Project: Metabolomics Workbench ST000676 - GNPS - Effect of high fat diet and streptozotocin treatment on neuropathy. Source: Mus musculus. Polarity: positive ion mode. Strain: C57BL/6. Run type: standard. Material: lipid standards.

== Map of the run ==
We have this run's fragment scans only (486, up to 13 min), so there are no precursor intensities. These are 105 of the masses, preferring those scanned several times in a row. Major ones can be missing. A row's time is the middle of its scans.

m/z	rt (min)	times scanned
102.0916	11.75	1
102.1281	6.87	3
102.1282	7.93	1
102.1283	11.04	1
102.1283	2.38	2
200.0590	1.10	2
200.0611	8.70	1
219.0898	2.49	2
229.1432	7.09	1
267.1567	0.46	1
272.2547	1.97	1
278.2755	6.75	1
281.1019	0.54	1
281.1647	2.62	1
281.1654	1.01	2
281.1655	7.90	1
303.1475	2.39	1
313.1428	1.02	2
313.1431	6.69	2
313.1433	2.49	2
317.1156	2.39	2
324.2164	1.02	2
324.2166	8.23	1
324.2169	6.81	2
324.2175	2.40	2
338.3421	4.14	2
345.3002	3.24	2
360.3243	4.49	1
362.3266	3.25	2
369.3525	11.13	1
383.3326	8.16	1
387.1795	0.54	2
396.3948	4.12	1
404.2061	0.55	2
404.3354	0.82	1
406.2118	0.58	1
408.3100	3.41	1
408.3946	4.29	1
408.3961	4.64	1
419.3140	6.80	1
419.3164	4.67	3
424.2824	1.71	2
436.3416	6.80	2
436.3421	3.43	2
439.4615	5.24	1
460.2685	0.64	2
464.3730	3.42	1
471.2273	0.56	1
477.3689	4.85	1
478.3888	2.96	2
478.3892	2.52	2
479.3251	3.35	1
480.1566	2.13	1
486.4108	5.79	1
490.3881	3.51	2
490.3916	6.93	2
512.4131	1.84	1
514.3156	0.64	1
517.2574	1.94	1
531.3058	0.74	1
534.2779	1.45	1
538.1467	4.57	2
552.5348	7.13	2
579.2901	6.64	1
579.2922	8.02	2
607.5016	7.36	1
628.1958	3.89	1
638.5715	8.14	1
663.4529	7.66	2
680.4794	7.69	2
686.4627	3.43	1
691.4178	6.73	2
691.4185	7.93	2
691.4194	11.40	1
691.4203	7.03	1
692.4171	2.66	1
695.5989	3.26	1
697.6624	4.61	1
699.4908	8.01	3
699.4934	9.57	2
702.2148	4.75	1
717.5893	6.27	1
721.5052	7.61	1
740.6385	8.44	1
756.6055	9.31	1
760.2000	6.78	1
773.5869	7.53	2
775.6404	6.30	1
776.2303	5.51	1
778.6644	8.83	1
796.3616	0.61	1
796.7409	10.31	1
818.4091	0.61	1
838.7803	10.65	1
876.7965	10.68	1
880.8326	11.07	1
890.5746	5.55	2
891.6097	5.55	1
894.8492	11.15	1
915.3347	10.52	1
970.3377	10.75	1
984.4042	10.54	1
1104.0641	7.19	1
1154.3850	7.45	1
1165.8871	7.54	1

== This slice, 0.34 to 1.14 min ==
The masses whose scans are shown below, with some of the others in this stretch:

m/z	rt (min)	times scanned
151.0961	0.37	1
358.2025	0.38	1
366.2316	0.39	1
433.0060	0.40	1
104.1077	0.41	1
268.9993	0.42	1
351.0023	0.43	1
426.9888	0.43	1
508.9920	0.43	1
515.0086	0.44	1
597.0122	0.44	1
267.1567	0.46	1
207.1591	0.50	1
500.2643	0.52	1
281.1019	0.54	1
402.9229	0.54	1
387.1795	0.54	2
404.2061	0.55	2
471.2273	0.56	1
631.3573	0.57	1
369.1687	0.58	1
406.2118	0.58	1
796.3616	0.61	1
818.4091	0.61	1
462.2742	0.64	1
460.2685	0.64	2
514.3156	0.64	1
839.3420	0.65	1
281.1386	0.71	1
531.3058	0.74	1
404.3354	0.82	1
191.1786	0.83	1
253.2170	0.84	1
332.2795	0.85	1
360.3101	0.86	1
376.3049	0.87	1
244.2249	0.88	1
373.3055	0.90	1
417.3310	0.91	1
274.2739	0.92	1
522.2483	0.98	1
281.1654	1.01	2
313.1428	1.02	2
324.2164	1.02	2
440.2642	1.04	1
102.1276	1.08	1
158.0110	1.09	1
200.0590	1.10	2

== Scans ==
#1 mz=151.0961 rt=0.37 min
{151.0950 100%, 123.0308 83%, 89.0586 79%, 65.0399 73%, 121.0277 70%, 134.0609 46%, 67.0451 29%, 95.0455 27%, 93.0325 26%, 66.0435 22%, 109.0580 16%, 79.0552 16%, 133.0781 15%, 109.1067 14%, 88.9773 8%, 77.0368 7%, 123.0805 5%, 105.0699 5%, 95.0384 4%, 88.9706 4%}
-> Ion formula probably C6H15O4+.

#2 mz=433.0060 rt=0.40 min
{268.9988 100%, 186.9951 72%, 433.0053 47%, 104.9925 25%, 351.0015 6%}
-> Reads as salt cluster ion (C10H15O10Na6+).

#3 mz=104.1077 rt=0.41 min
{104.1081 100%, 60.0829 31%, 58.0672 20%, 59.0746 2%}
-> Ion formula C5H14NO+; adduct and structure open. This scan alone may not settle the call.

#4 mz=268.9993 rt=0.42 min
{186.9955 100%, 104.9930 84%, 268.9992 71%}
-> Reads as salt cluster ion (C6H9O6Na4+).

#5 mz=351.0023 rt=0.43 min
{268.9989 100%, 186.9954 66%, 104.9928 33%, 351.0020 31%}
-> Reads as salt cluster ion (C8H12O8Na5+).

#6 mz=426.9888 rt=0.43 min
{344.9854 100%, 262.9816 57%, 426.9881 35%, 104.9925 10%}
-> Likely inorganic or metal-containing ion. This scan alone may not settle the call.

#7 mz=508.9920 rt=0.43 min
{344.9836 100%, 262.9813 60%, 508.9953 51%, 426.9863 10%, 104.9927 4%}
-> Likely inorganic or metal-containing ion.

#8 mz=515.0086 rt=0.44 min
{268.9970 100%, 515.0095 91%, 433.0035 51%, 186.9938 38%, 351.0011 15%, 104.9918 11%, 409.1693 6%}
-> Reads as salt cluster ion (C12H18O12Na7+).

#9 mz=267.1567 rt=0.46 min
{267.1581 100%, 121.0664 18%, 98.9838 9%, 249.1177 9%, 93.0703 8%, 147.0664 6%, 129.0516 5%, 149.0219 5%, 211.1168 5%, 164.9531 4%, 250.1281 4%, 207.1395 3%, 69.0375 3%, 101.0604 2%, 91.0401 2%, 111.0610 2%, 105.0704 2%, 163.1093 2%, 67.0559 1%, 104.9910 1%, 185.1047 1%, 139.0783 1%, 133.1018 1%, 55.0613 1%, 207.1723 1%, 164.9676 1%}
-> Ion formula probably C15H23O4+. This scan alone may not settle the call.

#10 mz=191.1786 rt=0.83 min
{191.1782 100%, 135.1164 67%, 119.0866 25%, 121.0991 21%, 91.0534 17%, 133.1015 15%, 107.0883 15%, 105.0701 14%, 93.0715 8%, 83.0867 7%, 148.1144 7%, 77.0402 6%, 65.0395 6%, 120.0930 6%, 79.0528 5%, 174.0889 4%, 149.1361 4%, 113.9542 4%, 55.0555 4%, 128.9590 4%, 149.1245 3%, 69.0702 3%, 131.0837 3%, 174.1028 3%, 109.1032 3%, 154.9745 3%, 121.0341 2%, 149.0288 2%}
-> Ion formula C14H23+; adduct and structure open.
Annotated peaks:
- 191.1782 C14H23+ (precursor)
- 135.1164 C10H15+ (C4H8 lost)
- 133.1015 C10H13+ (C4H10 lost)
- 119.0866 C9H11+ (C5H12 lost)
- 105.0701 C8H9+ (C6H14 lost)
- 93.0715 C7H9+ (C7H14 lost)
- 91.0534 C7H7+
- 83.0867 C6H11+
- 79.0528 C6H7+
- 77.0402 C6H5+
- 69.0702 C5H9+
- 65.0395 C5H5+
- 55.0555 C4H7+

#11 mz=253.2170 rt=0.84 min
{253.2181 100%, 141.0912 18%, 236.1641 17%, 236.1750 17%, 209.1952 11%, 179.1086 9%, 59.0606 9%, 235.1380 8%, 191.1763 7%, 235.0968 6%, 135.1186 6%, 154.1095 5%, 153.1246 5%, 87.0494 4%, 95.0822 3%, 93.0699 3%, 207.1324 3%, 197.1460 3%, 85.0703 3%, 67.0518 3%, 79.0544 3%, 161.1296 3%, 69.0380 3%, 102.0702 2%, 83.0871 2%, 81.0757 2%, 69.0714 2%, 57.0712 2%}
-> Ion formula probably C16H29O2+.

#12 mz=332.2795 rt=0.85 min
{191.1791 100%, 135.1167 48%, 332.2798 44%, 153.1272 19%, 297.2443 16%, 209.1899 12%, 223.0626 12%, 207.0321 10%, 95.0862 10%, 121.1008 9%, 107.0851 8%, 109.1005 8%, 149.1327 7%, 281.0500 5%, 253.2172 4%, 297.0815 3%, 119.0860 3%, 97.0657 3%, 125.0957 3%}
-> Likely formula C18H34O4 ([M+NH4]+, ion C18H38NO4+).

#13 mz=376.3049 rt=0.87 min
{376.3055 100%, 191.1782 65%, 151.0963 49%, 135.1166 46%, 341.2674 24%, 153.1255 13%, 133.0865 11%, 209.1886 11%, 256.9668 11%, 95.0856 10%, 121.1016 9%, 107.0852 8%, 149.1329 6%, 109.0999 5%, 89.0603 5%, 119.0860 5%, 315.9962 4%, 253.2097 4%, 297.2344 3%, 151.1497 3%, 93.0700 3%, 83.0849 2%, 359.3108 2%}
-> Ion formula probably C20H42NO5+.
Annotated peaks:
- 376.3055 C20H42NO5+ (precursor)
- 341.2674 C20H37O4+ (H2O + NH3 lost)
- 191.1782 C14H23+
- 153.1255 C10H17O+
- 151.1497 C11H19+
- 151.0963 C6H15O4+
- 149.1329 C11H17+
- 135.1166 C10H15+
- 121.1016 C9H13+
- 119.0860 C9H11+
- 109.0999 C8H13+
- 107.0852 C8H11+
- 95.0856 C7H11+

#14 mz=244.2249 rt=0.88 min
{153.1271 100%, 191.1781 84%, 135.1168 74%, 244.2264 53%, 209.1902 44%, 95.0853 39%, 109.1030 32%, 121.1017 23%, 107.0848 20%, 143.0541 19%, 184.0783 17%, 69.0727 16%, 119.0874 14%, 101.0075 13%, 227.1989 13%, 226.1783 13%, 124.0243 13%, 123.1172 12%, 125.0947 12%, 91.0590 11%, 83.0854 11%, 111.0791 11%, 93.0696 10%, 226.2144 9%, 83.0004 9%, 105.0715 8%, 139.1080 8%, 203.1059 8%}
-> Ion formula C14H30NO2+; adduct and structure open.

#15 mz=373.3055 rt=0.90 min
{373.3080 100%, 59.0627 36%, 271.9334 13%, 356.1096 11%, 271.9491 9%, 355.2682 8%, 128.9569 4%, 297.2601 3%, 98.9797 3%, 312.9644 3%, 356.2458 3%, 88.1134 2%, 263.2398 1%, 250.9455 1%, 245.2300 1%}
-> Ion formula probably C20H41N2O4+. Another ion of the same compound would help confirm this.

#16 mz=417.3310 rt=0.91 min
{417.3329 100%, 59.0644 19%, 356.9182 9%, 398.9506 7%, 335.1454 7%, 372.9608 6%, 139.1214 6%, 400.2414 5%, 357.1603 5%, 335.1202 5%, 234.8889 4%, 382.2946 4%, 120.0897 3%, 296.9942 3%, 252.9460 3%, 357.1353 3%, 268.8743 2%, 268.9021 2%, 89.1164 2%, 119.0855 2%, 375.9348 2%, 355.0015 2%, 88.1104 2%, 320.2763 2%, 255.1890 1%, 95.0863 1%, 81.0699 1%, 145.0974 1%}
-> Ion formula probably C22H45N2O5+. Another ion of the same compound would help confirm this.

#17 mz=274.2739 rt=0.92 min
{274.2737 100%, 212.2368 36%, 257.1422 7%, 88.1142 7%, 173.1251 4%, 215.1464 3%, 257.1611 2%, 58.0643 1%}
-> Likely formula C16H35NO2 ([M+H]+, ion C16H36NO2+). This scan alone may not settle the call.
Annotated peaks:
- 274.2737 C16H36NO2+ (precursor)
- 212.2368 C14H30N+ (C2H6O2 lost)

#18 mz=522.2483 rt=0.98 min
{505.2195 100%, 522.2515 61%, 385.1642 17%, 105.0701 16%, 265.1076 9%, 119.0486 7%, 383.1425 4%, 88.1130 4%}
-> Neutral losses: NH3 to 505.2195. Fragments with one fitting formula: 105.0701 C8H9+. Candidate ion formulas, none certain: C25H36N3O9+, score 0.08. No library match.

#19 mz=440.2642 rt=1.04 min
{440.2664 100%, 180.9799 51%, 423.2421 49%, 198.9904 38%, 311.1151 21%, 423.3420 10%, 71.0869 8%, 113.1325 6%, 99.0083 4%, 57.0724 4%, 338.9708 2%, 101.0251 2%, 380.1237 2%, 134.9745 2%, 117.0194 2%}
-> Likely Docusate, CCCCC(CC)COC(=O)CC(C(=O)OCC(CC)CCCC)S(=O)(=O)O (C20H38O7S, [M+NH4]+).
Candidates for C20H38O7S [M+NH4]+, with the chance of each:
- Docusate, CCCCC(CC)COC(=O)CC(C(=O)OCC(CC)CCCC)S(=O)(=O)O (77%)
- 1,4-dioctoxy-1,4-dioxobutane-2-sulfonic acid, CCCCCCCCOC(=O)CC(C(=O)OCCCCCCCC)S(=O)(=O)O (4%)
- none of these (19%)
Annotated peaks:
- 440.2664 C20H42NO7S+ (precursor)
- 423.2421 C20H39O7S+ (NH3 lost)
- 311.1151 C12H23O7S+
- 198.9904 C4H7O7S+
- 180.9799 C4H5O6S+
- 113.1325 C8H17+ (*CC(CC)CCCC)
- 99.0083 C4H3O3+
- 71.0869 C5H11+

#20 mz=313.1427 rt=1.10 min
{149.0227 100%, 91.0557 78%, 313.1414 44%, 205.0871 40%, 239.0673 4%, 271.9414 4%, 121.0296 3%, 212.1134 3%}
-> [M+H]+ of C19H20O4; probably Benzyl butyl phthalate, CCCCOC(=O)c1ccccc1C(=O)OCc1ccccc1 or a near isomer. Likely class: Benzene and substituted derivatives.
Annotated peaks:
- 313.1414 C19H21O4+ (precursor)
- 205.0871 C12H13O3+
- 149.0227 C8H5O3+
- 91.0557 C7H7+

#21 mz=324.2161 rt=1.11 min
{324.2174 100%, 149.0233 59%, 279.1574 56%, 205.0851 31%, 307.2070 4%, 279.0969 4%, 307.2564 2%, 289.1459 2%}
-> Ion formula C18H30NO4+; adduct and structure open. This scan alone may not settle the call.
Annotated peaks:
- 324.2174 C18H30NO4+ (precursor)
- 279.1574 C16H23O4+ (C2H7N lost)
- 149.0233 C8H5O3+

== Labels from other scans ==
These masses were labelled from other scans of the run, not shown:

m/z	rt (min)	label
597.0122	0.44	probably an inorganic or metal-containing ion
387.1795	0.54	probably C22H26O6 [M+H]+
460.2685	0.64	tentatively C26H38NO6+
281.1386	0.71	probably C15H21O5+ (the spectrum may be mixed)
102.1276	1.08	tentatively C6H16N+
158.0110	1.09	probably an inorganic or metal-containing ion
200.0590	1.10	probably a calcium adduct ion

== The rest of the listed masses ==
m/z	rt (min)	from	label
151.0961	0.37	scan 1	tentatively C6H15O4+
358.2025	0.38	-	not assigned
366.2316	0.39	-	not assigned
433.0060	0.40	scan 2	probably a salt cluster ion
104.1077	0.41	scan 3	probably C5H14NO+
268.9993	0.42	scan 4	probably a salt cluster ion
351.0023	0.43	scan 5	probably a salt cluster ion
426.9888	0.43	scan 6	probably an inorganic or metal-containing ion
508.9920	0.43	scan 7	probably an inorganic or metal-containing ion
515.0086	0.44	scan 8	probably a salt cluster ion
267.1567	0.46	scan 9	tentatively C15H23O4+
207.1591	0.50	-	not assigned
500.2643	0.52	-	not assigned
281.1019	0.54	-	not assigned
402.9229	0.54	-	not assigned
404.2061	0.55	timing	probably [M+NH4]+ of the molecule that gives 387.1795 (C22H26O6)
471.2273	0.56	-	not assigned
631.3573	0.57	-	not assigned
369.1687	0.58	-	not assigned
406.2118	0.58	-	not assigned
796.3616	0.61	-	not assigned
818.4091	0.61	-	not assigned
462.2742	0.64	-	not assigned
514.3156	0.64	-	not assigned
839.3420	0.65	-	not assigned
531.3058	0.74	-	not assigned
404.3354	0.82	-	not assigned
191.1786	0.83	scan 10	C14H23+
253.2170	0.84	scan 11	tentatively C16H29O2+
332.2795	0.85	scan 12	probably C18H34O4 [M+NH4]+
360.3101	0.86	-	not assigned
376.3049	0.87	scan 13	tentatively C20H42NO5+
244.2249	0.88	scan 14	probably C14H30NO2+
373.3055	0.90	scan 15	tentatively C20H41N2O4+
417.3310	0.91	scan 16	tentatively C22H45N2O5+
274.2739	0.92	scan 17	probably C16H35NO2 [M+H]+
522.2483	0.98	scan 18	not assigned
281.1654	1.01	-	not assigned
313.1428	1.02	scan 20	likely Benzyl butyl phthalate or an isomer, C19H20O4 [M+H]+, usually a lab contaminant
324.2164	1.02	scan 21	probably C18H30NO4+
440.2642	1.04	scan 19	likely Docusate, C20H38O7S [M+NH4]+, usually a lab contaminant

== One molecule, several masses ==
- At 0.54 min, 2 masses probably come from one molecule, C22H26O6: 387.1795 [M+H]+ and 404.2061 [M+NH4]+.